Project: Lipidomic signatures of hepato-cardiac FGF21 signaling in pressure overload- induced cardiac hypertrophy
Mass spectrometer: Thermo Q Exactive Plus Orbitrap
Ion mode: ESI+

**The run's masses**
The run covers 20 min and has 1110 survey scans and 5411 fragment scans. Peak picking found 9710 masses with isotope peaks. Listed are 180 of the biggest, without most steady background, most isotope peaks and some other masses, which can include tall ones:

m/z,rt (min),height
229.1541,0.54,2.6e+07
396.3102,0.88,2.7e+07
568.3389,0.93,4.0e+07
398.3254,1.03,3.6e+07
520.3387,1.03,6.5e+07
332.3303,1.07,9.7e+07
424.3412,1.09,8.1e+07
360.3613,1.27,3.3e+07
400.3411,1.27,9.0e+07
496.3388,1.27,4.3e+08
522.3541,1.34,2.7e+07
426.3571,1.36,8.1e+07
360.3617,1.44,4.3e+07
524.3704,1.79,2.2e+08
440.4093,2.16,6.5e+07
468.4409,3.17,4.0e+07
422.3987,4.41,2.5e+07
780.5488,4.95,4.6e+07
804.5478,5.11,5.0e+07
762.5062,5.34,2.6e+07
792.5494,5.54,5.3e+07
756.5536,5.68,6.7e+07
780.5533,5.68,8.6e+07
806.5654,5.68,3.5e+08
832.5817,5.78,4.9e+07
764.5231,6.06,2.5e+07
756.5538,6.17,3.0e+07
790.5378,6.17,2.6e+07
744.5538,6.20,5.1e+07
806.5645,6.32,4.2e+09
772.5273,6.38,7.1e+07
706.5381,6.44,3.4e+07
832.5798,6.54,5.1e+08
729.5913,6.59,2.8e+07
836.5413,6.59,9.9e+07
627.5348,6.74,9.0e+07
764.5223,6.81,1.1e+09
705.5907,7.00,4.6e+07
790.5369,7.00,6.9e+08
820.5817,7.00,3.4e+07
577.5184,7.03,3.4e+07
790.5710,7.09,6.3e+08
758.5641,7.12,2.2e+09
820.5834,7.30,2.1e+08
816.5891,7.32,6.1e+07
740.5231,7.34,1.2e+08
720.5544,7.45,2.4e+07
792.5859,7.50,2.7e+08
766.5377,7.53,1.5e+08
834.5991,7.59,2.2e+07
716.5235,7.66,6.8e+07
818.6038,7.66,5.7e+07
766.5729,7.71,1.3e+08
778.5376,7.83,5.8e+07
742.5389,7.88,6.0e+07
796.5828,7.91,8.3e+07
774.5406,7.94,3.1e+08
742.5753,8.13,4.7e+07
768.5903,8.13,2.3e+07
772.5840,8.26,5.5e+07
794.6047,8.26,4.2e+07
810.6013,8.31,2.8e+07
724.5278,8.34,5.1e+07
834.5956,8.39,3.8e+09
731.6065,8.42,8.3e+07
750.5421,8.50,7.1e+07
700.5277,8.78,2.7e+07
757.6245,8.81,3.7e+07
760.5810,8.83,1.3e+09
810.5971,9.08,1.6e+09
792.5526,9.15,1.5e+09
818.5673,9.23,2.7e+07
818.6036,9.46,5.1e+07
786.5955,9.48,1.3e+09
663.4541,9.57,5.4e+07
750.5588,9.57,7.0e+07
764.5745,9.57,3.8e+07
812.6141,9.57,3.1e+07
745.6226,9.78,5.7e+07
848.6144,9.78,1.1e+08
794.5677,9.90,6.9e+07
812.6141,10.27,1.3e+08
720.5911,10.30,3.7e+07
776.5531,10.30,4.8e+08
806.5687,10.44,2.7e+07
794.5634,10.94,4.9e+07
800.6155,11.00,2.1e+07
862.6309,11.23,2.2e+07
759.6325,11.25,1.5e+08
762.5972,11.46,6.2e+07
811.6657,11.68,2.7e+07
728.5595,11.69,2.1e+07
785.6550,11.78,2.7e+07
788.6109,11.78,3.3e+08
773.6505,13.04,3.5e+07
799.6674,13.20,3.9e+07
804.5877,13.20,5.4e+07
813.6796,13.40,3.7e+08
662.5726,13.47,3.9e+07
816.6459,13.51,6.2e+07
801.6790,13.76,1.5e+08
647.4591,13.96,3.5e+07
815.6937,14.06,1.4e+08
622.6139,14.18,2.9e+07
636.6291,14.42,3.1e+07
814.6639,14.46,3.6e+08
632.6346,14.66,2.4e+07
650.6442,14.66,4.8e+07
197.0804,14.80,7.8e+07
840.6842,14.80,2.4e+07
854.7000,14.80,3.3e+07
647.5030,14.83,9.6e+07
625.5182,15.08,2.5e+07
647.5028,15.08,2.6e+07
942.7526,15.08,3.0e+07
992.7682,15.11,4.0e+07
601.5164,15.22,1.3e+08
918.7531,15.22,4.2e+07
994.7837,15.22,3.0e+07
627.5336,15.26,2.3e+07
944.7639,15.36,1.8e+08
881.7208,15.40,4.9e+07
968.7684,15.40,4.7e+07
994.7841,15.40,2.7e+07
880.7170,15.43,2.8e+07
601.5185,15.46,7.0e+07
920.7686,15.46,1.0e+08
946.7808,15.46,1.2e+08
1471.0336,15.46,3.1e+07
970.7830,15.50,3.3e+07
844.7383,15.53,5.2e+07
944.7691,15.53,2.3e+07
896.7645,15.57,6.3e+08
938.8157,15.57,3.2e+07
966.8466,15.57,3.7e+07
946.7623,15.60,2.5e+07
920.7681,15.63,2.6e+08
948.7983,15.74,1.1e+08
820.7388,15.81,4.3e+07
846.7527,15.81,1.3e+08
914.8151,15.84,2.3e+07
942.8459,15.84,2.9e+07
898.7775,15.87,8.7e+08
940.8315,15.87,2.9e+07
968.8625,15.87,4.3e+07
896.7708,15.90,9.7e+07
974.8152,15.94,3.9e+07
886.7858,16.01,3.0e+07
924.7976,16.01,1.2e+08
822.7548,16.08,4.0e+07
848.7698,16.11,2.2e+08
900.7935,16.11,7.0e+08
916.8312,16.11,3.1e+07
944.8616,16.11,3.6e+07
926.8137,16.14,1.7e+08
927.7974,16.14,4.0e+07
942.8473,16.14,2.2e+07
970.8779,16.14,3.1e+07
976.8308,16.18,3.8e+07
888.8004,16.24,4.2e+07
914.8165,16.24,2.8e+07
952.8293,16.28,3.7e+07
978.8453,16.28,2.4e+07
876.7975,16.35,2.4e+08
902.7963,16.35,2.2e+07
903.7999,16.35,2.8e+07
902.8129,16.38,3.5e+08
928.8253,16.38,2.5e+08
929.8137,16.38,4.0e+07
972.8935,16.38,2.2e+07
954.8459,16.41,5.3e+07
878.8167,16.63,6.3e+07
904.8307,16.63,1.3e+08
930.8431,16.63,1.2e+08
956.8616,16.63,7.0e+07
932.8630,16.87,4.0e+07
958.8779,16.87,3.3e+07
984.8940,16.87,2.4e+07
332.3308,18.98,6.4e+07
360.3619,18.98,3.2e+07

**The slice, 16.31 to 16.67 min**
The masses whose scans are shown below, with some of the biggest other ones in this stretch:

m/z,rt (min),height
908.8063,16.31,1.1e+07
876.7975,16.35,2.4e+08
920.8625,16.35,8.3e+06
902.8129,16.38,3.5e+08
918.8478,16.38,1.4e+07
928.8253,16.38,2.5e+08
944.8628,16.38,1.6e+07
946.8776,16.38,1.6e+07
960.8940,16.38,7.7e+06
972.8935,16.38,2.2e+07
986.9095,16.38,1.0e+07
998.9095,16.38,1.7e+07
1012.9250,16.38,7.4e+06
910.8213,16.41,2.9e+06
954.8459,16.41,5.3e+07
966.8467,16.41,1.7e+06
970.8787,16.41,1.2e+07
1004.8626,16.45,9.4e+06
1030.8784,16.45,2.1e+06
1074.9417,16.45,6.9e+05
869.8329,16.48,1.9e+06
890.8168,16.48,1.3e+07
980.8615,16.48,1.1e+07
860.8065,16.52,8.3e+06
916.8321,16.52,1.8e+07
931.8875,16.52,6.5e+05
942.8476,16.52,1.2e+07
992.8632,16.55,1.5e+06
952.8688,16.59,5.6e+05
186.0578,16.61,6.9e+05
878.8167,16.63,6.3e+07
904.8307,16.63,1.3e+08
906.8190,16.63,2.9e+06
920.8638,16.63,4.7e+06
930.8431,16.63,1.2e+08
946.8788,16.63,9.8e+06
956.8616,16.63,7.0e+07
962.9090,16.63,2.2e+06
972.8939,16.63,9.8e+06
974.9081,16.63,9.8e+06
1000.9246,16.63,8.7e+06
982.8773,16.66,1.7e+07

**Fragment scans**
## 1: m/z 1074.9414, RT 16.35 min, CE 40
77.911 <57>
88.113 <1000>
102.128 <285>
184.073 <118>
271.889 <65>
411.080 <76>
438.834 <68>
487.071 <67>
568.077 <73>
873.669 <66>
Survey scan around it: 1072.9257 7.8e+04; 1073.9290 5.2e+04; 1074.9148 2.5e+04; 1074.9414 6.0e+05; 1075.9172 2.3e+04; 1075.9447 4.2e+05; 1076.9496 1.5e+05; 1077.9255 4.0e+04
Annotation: Low-mass fragments fit 102.128 C6H16N+, 88.113 C5H14N+. Formula: undetermined. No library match.

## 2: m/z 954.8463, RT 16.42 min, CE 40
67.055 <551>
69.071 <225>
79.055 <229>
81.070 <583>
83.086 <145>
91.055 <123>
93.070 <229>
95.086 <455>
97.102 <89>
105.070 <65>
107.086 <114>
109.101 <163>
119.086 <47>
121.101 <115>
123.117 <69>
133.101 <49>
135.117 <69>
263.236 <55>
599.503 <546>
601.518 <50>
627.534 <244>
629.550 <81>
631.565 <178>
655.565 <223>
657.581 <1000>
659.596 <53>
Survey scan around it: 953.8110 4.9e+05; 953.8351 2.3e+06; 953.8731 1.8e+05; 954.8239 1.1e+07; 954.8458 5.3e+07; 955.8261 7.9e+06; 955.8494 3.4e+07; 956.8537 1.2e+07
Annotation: Lipid: TG 58:5 (C61H108O6, [M+NH4]+).
Annotated peaks:
  67.055 C5H7+
  69.071 C5H9+
  79.055 C6H7+
  81.070 C6H9+
  83.086 C6H11+
  91.055 C7H7+
  93.070 C7H9+
  95.086 C7H11+
  97.102 C7H13+
  105.070 C8H9+
  107.086 C8H11+
  109.101 C8H13+
  119.086 C9H11+
  121.101 C9H13+
  123.117 C9H15+
  133.101 C10H13+
  135.117 C10H15+
  263.236 C18H31O+
  599.503 C39H67O4+
  601.518 C39H69O4+
  627.534 C41H71O4+
  629.550 C41H73O4+
  631.565 C41H75O4+
  655.565 C43H75O4+
  657.581 C43H77O4+
  659.596 C43H79O4+

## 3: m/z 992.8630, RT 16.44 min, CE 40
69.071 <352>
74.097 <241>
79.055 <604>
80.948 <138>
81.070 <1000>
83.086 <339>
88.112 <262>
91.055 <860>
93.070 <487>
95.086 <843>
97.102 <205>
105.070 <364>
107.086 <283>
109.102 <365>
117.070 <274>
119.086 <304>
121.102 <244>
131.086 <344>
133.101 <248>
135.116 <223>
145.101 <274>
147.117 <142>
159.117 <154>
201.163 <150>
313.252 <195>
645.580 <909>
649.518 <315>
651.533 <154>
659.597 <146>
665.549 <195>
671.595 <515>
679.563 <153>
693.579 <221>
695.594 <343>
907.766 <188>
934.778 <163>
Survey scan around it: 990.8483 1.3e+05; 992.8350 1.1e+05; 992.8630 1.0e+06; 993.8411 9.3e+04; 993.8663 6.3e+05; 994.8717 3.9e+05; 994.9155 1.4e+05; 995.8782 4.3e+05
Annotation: Composition C64H114NO6+; not identified further. Confidence 0.97. Likely class: Glycerolipids.
Annotated peaks:
  69.071 C5H9+
  79.055 C6H7+
  81.070 C6H9+
  83.086 C6H11+
  91.055 C7H7+
  93.070 C7H9+
  95.086 C7H11+
  97.102 C7H13+
  105.070 C8H9+
  107.086 C8H11+
  109.102 C8H13+
  117.070 C9H9+
  119.086 C9H11+
  121.102 C9H13+
  131.086 C10H11+
  133.101 C10H13+
  135.116 C10H15+
  145.101 C11H13+
  147.117 C11H15+
  159.117 C12H15+
  201.163 C15H21+
  313.252 C22H33O+
  645.580 C42H77O4+
  649.518 C43H69O4+
  651.533 C43H71O4+
  659.597 C43H79O4+
  665.549 C44H73O4+
  671.595 C44H79O4+
  907.766 C58H101NO6+•

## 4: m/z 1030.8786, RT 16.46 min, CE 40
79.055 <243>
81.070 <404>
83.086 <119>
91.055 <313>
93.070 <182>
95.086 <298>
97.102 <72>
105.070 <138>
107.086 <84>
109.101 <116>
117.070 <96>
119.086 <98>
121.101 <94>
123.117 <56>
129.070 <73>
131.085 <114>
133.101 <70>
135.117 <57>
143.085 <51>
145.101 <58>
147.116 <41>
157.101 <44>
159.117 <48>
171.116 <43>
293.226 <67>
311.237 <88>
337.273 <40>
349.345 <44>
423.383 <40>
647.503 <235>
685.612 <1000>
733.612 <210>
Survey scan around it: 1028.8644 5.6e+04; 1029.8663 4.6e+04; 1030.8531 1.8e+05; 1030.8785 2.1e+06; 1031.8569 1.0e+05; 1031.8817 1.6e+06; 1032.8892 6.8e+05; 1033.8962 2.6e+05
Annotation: Ion formula probably C67H116NO6+.
Annotated peaks:
  79.055 C6H7+
  81.070 C6H9+
  83.086 C6H11+
  91.055 C7H7+
  93.070 C7H9+
  95.086 C7H11+
  97.102 C7H13+
  105.070 C8H9+
  107.086 C8H11+
  109.101 C8H13+
  117.070 C9H9+
  119.086 C9H11+
  121.101 C9H13+
  123.117 C9H15+
  129.070 C10H9+
  131.085 C10H11+
  133.101 C10H13+
  135.117 C10H15+
  143.085 C11H11+
  145.101 C11H13+
  147.116 C11H15+
  157.101 C12H13+
  159.117 C12H15+
  171.116 C13H15+
  293.226 C22H29+
  311.237 C22H31O+
  337.273 C21H37O3+
  423.383 C27H51O3+
  647.503 C43H67O4+
  685.612 C45H81O4+
  733.612 C49H81O4+

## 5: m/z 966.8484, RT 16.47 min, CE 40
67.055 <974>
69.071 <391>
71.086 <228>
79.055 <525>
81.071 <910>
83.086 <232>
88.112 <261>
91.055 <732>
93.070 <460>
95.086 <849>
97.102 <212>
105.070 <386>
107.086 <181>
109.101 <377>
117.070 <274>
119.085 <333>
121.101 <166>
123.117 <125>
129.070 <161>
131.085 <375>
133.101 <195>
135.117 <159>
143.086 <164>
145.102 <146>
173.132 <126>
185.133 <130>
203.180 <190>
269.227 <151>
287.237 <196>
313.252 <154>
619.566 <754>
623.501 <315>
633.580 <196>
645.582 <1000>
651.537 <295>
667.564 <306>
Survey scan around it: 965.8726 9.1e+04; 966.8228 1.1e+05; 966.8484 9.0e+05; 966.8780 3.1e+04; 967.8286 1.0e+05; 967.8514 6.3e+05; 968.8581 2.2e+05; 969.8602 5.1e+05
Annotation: Composition C62H112NO6+; not identified further. Confidence 0.97. Likely class: Glycerolipids.
Annotated peaks:
  67.055 C5H7+
  69.071 C5H9+
  71.086 C5H11+
  79.055 C6H7+
  81.071 C6H9+
  83.086 C6H11+
  91.055 C7H7+
  93.070 C7H9+
  95.086 C7H11+
  97.102 C7H13+
  105.070 C8H9+
  107.086 C8H11+
  109.101 C8H13+
  117.070 C9H9+
  119.085 C9H11+
  121.101 C9H13+
  123.117 C9H15+
  129.070 C10H9+
  131.085 C10H11+
  133.101 C10H13+
  135.117 C10H15+
  143.086 C11H11+
  145.102 C11H13+
  173.132 C13H17+
  185.133 C14H17+
  203.180 C15H23+
  269.227 C20H29+
  287.237 C20H31O+
  313.252 C22H33O+
  619.566 C40H75O4+
  623.501 C41H67O4+
  633.580 C41H77O4+
  645.582 C42H77O4+
  651.537 C43H71O4+
  667.564 C44H75O4+

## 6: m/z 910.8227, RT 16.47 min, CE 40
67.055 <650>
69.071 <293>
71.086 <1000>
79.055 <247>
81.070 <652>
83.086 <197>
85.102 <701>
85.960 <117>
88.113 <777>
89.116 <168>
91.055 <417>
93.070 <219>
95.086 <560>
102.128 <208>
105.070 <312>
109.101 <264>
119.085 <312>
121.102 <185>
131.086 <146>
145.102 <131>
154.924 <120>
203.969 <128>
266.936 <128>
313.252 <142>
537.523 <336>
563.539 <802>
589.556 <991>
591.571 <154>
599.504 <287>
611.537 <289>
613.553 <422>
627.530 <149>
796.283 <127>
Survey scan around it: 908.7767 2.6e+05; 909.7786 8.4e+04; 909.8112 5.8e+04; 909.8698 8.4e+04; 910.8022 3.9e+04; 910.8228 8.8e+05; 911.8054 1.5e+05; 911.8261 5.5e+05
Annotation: Composition C59H108NO5+; not identified further. Another ion of the same compound would help confirm this. Confidence 0.97.
Annotated peaks:
  67.055 C5H7+
  69.071 C5H9+
  71.086 C5H11+
  79.055 C6H7+
  81.070 C6H9+
  83.086 C6H11+
  85.102 C6H13+
  88.113 C5H14N+
  91.055 C7H7+
  93.070 C7H9+
  95.086 C7H11+
  102.128 C6H16N+
  105.070 C8H9+
  109.101 C8H13+
  119.085 C9H11+
  121.102 C9H13+
  131.086 C10H11+
  145.102 C11H13+
  313.252 C22H33O+
  537.523 C35H69O3+
  563.539 C37H71O3+
  589.556 C39H73O3+
  591.571 C39H75O3+
  599.504 C39H67O4+
  613.553 C41H73O3+

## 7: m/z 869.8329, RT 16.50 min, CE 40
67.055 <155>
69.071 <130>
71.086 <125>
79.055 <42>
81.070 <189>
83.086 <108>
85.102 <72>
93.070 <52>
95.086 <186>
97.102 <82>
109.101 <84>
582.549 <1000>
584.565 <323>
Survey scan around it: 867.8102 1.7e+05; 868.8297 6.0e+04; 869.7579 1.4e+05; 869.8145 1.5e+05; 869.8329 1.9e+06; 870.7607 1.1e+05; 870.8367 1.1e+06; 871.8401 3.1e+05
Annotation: Low-mass fragments fit 109.101 C8H13+, 97.102 C7H13+, 95.086 C7H11+, 93.070 C7H9+, 85.102 C6H13+, 83.086 C6H11+, 81.070 C6H9+, 71.086 C5H11+, 69.071 C5H9+, 67.055 C5H7+. Formula: undetermined. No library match.

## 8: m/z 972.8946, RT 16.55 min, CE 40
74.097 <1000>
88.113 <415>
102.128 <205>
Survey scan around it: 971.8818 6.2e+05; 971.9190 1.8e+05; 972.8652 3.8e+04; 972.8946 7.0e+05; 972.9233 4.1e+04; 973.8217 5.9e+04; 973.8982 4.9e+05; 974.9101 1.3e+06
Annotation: Ion formula probably C62H118NO6+. Confidence 0.86. Likely class: Glycerolipids.

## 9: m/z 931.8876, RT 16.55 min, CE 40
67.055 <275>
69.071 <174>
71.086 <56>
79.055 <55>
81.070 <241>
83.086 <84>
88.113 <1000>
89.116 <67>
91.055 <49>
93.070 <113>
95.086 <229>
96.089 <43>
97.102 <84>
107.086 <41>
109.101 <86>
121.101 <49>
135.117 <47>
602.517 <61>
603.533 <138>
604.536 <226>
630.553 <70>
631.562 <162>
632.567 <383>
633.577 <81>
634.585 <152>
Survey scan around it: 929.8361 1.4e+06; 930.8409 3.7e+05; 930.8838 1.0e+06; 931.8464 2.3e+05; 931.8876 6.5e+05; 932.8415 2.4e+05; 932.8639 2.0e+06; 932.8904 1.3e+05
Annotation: Low-mass fragments fit 109.101 C8H13+, 97.102 C7H13+, 95.086 C7H11+, 93.070 C7H9+, 88.113 C5H14N+, 83.086 C6H11+, 81.070 C6H9+, 79.055 C6H7+, 71.086 C5H11+, 69.071 C5H9+, 67.055 C5H7+. Formula: undetermined. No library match.

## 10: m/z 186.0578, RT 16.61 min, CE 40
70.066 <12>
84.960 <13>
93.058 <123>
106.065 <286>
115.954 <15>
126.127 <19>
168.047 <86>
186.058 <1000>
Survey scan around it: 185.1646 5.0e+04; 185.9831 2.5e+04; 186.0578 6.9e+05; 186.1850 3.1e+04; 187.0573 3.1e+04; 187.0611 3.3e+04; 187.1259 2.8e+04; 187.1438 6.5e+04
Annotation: Ion C8H12NO2S+, likely [M+H]+ of C8H11NO2S; structure open. A better scan would help confirm this. Confidence 0.75.
Annotated peaks:
  70.066 C4H8N+
  93.058 C6H7N+•
  106.065 C7H8N+
  168.047 C8H10NOS+
  186.058 C8H12NO2S+ precursor

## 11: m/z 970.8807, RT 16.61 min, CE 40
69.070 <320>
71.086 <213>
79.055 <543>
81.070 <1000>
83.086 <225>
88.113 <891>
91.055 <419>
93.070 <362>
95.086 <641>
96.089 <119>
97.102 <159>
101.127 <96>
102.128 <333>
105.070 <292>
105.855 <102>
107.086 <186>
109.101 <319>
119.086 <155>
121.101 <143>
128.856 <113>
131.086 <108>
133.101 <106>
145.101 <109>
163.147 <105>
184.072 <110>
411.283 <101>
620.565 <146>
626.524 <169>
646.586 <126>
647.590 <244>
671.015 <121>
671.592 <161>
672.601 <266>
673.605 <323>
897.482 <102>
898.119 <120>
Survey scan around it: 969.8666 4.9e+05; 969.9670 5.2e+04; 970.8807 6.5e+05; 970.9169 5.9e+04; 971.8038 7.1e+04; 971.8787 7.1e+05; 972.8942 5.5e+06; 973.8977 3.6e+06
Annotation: Ion formula probably C62H116NO6+. Confidence 0.74.
Annotated peaks:
  69.070 C5H9+
  71.086 C5H11+
  79.055 C6H7+
  81.070 C6H9+
  83.086 C6H11+
  91.055 C7H7+
  93.070 C7H9+
  95.086 C7H11+
  97.102 C7H13+
  105.070 C8H9+
  107.086 C8H11+
  109.101 C8H13+
  119.086 C9H11+
  121.101 C9H13+
  131.086 C10H11+
  133.101 C10H13+
  145.101 C11H13+
  620.565 C39H74NO4+
  647.590 C41H77NO4+•
  673.605 C43H79NO4+•

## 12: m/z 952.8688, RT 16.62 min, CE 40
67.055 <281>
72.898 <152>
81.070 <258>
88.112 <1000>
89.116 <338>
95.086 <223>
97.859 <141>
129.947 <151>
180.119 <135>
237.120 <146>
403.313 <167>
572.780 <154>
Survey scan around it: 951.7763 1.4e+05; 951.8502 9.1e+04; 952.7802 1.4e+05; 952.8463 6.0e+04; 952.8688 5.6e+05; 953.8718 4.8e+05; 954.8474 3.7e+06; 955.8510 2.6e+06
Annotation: Ion formula probably C62H114NO5+. Another ion of the same compound would help confirm this. Confidence 0.69.
Annotated peaks:
  67.055 C5H7+
  81.070 C6H9+
  88.112 C5H14N+
  95.086 C7H11+

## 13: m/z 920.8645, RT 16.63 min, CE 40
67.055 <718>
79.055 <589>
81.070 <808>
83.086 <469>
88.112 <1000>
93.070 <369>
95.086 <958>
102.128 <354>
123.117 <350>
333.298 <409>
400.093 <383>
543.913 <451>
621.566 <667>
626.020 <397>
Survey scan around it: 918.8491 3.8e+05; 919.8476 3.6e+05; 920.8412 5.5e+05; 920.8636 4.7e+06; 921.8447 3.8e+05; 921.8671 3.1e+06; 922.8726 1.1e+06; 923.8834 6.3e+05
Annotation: Ion formula probably C58H114NO6+. Confidence 0.76.
Annotated peaks:
  67.055 C5H7+
  79.055 C6H7+
  81.070 C6H9+
  83.086 C6H11+
  93.070 C7H9+
  95.086 C7H11+
  123.117 C9H15+

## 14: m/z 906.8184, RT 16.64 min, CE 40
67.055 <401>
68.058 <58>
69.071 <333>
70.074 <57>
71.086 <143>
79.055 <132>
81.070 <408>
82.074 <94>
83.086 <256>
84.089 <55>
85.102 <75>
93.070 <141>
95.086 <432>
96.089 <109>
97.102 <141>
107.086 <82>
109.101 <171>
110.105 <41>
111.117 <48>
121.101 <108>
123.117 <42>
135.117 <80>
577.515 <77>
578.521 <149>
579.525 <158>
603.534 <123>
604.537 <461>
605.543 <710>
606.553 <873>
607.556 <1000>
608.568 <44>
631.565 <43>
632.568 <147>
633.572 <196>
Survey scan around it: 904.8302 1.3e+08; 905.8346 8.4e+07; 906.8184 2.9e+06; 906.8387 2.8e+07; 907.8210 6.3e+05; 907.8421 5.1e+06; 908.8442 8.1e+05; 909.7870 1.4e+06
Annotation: Low-mass fragments fit 135.117 C10H15+, 121.101 C9H13+, 109.101 C8H13+, 107.086 C8H11+, 97.102 C7H13+, 95.086 C7H11+, 93.070 C7H9+, 85.102 C6H13+, 83.086 C6H11+, 81.070 C6H9+, 79.055 C6H7+, 71.086 C5H11+, 69.071 C5H9+, 67.055 C5H7+. Formula: undetermined. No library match. The spectrum may be mixed.

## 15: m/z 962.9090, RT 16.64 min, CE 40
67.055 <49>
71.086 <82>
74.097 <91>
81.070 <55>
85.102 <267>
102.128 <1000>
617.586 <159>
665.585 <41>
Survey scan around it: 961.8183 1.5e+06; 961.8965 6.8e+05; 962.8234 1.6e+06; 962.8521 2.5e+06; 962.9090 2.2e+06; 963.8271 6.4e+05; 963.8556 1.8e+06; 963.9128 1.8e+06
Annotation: Composition C61H120NO6+; not identified further. Confidence 0.95. Likely class: Glycerolipids. A better scan would help confirm this. The spectrum may be mixed.
Annotated peaks:
  67.055 C5H7+
  71.086 C5H11+
  81.070 C6H9+
  85.102 C6H13+
  617.586 C41H77O3+

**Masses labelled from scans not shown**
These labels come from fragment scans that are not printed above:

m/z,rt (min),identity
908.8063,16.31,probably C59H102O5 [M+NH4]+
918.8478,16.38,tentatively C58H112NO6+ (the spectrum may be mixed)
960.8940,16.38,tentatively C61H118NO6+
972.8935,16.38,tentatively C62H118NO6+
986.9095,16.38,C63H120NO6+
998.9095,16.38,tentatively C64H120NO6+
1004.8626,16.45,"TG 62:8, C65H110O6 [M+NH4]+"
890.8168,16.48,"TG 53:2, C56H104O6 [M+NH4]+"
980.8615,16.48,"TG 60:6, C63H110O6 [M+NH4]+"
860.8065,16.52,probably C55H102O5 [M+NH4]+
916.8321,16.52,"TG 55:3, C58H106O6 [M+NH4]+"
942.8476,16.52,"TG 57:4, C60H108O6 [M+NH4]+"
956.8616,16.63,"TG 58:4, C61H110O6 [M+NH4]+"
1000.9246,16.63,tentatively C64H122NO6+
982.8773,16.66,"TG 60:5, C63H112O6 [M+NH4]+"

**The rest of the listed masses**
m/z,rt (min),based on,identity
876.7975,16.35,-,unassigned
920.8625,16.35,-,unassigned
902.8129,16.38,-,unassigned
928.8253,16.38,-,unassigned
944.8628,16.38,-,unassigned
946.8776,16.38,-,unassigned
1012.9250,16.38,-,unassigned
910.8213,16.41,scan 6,probably C59H108NO5+
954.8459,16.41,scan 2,"TG 58:5, C61H108O6 [M+NH4]+"
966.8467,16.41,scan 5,C62H112NO6+
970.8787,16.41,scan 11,tentatively C62H116NO6+
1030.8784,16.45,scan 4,tentatively C67H116NO6+
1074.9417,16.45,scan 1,unassigned
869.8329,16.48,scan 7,unassigned
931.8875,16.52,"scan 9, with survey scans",probably an isotope peak of 930.8836
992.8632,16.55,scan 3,C64H114NO6+
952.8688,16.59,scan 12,tentatively C62H114NO5+
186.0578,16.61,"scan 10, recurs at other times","probably C8H11NO2S [M+H]+ (perhaps background, or a peak's tail)"
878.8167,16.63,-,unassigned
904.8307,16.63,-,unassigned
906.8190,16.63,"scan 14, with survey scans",probably an isotope peak of 904.8307
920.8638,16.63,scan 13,tentatively C58H114NO6+
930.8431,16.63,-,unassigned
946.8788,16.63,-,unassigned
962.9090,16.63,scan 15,probably C61H120NO6+ (the spectrum may be mixed)
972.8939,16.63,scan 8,tentatively C62H118NO6+
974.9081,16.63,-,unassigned